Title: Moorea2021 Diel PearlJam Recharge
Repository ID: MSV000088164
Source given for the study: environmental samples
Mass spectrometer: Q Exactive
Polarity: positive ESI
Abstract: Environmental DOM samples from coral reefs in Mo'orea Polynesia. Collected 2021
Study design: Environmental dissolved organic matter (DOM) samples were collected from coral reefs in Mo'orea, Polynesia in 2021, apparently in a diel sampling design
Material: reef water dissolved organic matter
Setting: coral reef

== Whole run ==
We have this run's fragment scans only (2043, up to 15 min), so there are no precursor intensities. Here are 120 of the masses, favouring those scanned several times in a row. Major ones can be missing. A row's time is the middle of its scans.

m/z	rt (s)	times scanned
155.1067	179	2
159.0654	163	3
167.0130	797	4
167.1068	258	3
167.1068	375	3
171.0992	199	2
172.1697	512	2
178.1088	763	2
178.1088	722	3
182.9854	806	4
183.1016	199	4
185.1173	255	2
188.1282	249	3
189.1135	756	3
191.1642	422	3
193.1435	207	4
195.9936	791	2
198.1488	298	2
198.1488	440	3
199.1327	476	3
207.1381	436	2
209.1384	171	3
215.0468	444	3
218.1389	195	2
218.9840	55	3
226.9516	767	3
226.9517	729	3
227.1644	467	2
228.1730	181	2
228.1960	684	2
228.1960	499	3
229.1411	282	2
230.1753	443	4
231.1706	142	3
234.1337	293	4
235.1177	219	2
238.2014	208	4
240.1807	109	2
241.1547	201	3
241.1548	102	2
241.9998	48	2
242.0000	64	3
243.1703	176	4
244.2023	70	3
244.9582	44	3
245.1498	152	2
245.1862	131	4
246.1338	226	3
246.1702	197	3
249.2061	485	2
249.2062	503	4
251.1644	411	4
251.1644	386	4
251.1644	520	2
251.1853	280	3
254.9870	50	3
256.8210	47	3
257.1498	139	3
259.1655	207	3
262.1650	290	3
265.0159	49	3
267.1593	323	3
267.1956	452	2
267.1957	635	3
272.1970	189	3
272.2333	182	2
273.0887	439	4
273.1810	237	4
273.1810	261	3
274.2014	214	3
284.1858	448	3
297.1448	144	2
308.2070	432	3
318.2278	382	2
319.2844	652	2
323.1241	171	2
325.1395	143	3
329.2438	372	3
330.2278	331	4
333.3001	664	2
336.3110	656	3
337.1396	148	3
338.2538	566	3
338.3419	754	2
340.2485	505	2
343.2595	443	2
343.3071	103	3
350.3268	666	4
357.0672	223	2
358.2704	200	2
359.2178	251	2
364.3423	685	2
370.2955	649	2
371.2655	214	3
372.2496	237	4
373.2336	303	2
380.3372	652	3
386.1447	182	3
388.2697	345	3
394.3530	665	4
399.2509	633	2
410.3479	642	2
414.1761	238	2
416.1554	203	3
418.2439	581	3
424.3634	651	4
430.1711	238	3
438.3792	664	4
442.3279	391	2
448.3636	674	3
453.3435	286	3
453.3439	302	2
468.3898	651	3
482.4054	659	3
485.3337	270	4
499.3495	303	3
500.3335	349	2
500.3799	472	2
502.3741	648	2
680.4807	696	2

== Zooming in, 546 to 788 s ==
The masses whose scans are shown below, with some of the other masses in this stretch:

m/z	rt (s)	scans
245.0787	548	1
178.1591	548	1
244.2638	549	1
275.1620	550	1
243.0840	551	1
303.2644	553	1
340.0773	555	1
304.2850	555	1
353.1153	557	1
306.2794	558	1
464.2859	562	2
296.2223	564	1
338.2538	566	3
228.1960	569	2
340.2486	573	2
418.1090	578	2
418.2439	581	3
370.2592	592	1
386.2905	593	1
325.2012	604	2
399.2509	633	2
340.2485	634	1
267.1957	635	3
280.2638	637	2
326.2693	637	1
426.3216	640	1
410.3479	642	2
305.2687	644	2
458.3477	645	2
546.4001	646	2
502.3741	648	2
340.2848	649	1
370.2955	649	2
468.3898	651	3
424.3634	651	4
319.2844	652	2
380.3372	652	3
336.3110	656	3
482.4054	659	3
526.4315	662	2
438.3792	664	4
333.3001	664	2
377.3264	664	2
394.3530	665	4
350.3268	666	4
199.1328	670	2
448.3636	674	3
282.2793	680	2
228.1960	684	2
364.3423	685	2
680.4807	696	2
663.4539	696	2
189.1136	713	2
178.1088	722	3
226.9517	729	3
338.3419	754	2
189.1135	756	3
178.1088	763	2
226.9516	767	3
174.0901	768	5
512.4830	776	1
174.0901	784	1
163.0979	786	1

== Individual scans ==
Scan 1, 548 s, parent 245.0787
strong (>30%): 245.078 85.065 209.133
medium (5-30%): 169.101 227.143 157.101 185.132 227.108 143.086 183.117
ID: Tentative composition C12H14NaO4+. A better scan would help confirm this.

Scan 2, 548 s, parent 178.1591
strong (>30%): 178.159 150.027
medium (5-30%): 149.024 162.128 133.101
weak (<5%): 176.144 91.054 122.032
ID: Assigned product ions: 162.128 C11H16N+, 133.101 C10H13+. Ion formula C12H20N+; adduct and structure open.

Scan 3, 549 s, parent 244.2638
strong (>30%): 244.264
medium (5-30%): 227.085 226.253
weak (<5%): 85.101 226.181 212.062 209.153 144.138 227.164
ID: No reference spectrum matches. No formula scored well. Neutral losses: H2O to 226.253. By mass alone: 144.138 C8H18NO+, 85.101 C6H13+.

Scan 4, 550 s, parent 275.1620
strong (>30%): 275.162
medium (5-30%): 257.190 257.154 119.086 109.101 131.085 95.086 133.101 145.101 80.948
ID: Ion formula C15H24NaO3+; adduct and structure open. Another ion of the same compound would help confirm this.

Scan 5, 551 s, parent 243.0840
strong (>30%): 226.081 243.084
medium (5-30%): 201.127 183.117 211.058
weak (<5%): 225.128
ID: C15H15OS+; most likely C15H14OS as [M+H]+. No structure assigned.
Possible structures for C15H14OS [M+H]+ (probability): 9,9-dimethylthioxanthene 10-oxide, CC1(C)c2ccccc2S(=O)c2ccccc21, p=0.10; 2,7-dimethyl-9H-thioxanthene 10-oxide, Cc1ccc2c(c1)Cc1cc(C)ccc1S2=O, p=0.07; 2-ethyl-8-methyldibenzothiophene 5-oxide, CCc1ccc2c(c1)-c1cc(C)ccc1S2=O, p=0.04; 1,2-dimethyl-9H-thioxanthene 10-oxide, Cc1ccc2c(c1C)Cc1ccccc1S2=O, p=0.04; other, p=0.75

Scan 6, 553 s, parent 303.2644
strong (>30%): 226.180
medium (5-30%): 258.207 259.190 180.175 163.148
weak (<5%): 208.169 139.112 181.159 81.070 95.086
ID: Fragment formulas: 258.207 C14H28NO3+, 226.180 C13H24NO2+, 208.169 C13H22NO+, 163.148 C12H19+, 139.112 C9H15O+. Tentative composition C16H35N2O3+.

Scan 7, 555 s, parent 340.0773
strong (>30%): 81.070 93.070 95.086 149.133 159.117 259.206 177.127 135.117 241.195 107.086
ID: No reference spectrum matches. Candidate ion formulas, none certain: C16H19ClNO3S+ 0.35. By mass alone: 135.117 C10H15+, 107.086 C8H11+, 95.086 C7H11+, 93.070 C7H9+, 81.070 C6H9+.

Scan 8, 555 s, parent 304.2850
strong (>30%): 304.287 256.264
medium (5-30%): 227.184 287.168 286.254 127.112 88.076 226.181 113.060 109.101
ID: [M+H]+ of C17H37NO3; a weak lead is N,N-bis(2-hydroxyethyl)tridecan-1-amine oxide, CCCCCCCCCCCCC[N+]([O-])(CCO)CCO or something close to it. Likely class: Organonitrogen compounds. A better scan would help confirm this.

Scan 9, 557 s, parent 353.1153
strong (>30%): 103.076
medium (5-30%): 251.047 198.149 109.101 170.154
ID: C17H22O6P+; most likely C17H21O6P as [M+H]+. No structure assigned. Likely class: Organic phosphoric acids and derivatives.
Possible structures for C17H21O6P [M+H]+ (probability): COCCOCCOP(=O)(Oc1ccccc1)Oc1ccccc1 (in silico), p=0.18; other, p=0.82

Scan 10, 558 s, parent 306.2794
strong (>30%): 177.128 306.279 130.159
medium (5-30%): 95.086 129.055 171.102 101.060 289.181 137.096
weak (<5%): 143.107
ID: Assigned ions: 177.128 C12H17O+, 137.096 C9H13O+, 130.159 C8H20N+, 95.086 C7H11+. C20H36NO+; most likely C20H35NO as [M+H]+. No structure assigned. Likely class: Benzene and substituted derivatives.
Possible structures for C20H35NO [M+H]+ (probability): 2-tert-butyl-6-[(dibutylamino)methyl]-4-methylphenol, CCCCN(CCCC)Cc1cc(C)cc(C(C)(C)C)c1O, p=0.38; other, p=0.62

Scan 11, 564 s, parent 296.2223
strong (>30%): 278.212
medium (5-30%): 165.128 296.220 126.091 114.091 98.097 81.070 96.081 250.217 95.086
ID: Ion formula C17H30NO3+; adduct and structure open.

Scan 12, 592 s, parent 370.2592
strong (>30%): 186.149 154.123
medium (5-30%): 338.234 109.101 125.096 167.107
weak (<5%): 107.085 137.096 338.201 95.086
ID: Assigned product ions: 338.234 C19H32NO4+, 186.149 C10H20NO2+, 154.123 C9H16NO+, 109.101 C8H13+. C20H36NO5+; most likely C20H35NO5 as [M+H]+. No structure assigned.

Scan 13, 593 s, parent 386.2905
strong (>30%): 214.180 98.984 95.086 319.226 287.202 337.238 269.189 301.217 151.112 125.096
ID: Ion formula C21H40NO5+; adduct and structure open.

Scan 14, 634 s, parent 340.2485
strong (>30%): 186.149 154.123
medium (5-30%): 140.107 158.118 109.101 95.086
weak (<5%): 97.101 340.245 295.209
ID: C19H34NO4+; most likely C19H33NO4 as [M+H]+. No structure assigned.

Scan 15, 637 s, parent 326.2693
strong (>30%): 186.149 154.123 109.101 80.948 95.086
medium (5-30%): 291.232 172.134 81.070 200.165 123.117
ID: Assigned ions: 186.149 C10H20NO2+, 154.123 C9H16NO+, 109.101 C8H13+. Ion formula C19H36NO3+; adduct and structure open.

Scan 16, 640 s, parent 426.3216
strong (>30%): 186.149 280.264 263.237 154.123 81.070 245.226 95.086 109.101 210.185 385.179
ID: Ion formula C24H44NO5+; adduct and structure open.

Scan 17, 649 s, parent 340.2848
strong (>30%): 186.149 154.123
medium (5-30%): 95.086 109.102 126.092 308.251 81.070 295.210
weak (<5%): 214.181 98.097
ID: Ion formula C20H38NO3+; adduct and structure open.

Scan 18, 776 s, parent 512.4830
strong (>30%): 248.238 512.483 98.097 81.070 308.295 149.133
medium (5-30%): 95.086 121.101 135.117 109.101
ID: Tentative composition C35H62NO+.

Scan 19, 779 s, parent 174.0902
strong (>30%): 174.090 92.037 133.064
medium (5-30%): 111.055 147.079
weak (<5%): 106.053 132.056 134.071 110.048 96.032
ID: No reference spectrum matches. No formula scored well. Neutral losses: HCN to 147.079. By mass alone: 134.071 C7H8N3+, 132.056 C7H6N3+.

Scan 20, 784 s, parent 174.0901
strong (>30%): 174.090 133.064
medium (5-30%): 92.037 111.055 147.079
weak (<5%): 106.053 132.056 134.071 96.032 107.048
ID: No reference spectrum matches. No formula scored well. Neutral losses: HCN to 147.079. By mass alone: 134.071 C7H8N3+, 132.056 C7H6N3+.

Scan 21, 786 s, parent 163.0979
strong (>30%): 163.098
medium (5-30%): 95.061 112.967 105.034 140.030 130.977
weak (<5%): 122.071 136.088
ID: Ion formula C8H11N4+; adduct and structure open. A better scan would help confirm this.

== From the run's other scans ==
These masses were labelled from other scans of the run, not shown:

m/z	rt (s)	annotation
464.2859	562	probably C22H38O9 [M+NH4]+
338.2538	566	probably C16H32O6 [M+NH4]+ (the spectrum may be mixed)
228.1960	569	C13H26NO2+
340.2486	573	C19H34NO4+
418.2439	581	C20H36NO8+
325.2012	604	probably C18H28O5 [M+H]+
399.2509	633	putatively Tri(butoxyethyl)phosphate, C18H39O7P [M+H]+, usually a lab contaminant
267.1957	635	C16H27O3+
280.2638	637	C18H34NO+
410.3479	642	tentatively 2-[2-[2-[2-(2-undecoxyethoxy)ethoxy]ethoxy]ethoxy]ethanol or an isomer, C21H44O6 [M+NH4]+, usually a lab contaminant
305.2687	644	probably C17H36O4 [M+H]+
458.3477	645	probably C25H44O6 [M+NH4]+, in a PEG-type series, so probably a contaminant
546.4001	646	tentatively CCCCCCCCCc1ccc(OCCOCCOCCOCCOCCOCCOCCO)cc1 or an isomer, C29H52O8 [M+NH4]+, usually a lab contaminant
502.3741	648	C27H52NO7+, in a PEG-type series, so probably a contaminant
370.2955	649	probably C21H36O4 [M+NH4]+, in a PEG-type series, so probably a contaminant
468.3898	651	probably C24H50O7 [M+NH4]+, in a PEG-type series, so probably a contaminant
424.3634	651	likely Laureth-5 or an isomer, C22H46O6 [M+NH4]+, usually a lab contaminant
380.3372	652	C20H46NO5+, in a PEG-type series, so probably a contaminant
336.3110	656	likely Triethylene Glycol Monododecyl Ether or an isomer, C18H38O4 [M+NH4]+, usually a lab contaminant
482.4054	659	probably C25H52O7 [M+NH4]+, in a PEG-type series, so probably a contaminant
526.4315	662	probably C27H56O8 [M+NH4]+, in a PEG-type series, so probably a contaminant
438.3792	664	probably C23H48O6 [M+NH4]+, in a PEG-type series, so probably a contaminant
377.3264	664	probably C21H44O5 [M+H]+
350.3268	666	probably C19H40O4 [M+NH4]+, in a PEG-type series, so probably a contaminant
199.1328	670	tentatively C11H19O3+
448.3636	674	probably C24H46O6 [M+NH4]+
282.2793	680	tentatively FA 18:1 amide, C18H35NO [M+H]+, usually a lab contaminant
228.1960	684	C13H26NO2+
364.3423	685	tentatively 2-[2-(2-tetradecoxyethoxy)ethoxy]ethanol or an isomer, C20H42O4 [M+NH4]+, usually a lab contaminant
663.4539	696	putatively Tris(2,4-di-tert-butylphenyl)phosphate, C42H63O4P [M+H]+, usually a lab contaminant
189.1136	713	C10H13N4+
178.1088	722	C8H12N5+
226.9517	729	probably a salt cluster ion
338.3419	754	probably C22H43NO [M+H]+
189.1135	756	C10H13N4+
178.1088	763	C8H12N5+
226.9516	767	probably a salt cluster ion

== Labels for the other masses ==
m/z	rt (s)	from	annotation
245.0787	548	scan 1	tentatively C12H14NaO4+
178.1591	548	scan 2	probably C12H20N+
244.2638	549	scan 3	unassigned
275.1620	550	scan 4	probably C15H24NaO3+
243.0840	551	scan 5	probably C15H14OS [M+H]+
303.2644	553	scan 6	tentatively C16H35N2O3+
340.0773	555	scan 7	unassigned
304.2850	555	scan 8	tentatively N,N-bis(2-hydroxyethyl)tridecan-1-amine oxide or an isomer, C17H37NO3 [M+H]+, usually a lab contaminant
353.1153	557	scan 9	probably C17H21O6P [M+H]+
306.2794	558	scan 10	probably C20H35NO [M+H]+
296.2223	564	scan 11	C17H30NO3+
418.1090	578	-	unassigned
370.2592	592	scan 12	probably C20H35NO5 [M+H]+
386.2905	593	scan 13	C21H40NO5+
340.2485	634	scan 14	probably C19H33NO4 [M+H]+
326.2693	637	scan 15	C19H36NO3+, in a PEG-type series, so probably a contaminant
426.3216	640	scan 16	C24H44NO5+
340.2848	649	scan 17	C20H38NO3+
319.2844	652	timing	probably [M+H]+ of the molecule that gives 336.3110 (likely Triethylene Glycol Monododecyl Ether or an isomer), usually a lab contaminant
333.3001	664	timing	probably [M+H]+ of the molecule that gives 350.3268 (C19H40O4), in a PEG-type series, so probably a contaminant
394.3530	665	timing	probably [M+NH4]+ of the molecule that gives 377.3264 (C21H44O5)
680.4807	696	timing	probably [M+NH4]+ of the molecule that gives 663.4539 (putatively Tris(2,4-di-tert-butylphenyl)phosphate), usually a lab contaminant
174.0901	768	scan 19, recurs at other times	unassigned (perhaps background, or a peak's tail)
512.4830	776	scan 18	tentatively C35H62NO+
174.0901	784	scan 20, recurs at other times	unassigned (perhaps background, or a peak's tail)
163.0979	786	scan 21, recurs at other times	probably C8H11N4+ (perhaps background, or a peak's tail)

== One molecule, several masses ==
- At 656 s, 2 masses probably come from one molecule, likely Triethylene Glycol Monododecyl Ether or an isomer (C18H38O4), usually a lab contaminant: 336.3110 [M+NH4]+ and 319.2844 [M+H]+.
- At 664 s, 2 masses probably come from one molecule, C21H44O5: 377.3264 [M+H]+ and 394.3530 [M+NH4]+.
- At 666 s, 2 masses probably come from one molecule, C19H40O4, in a PEG-type series, so probably a contaminant: 350.3268 [M+NH4]+ and 333.3001 [M+H]+.
- At 696 s, 2 masses probably come from one molecule, putatively Tris(2,4-di-tert-butylphenyl)phosphate (C42H63O4P), usually a lab contaminant: 663.4539 [M+H]+ and 680.4807 [M+NH4]+.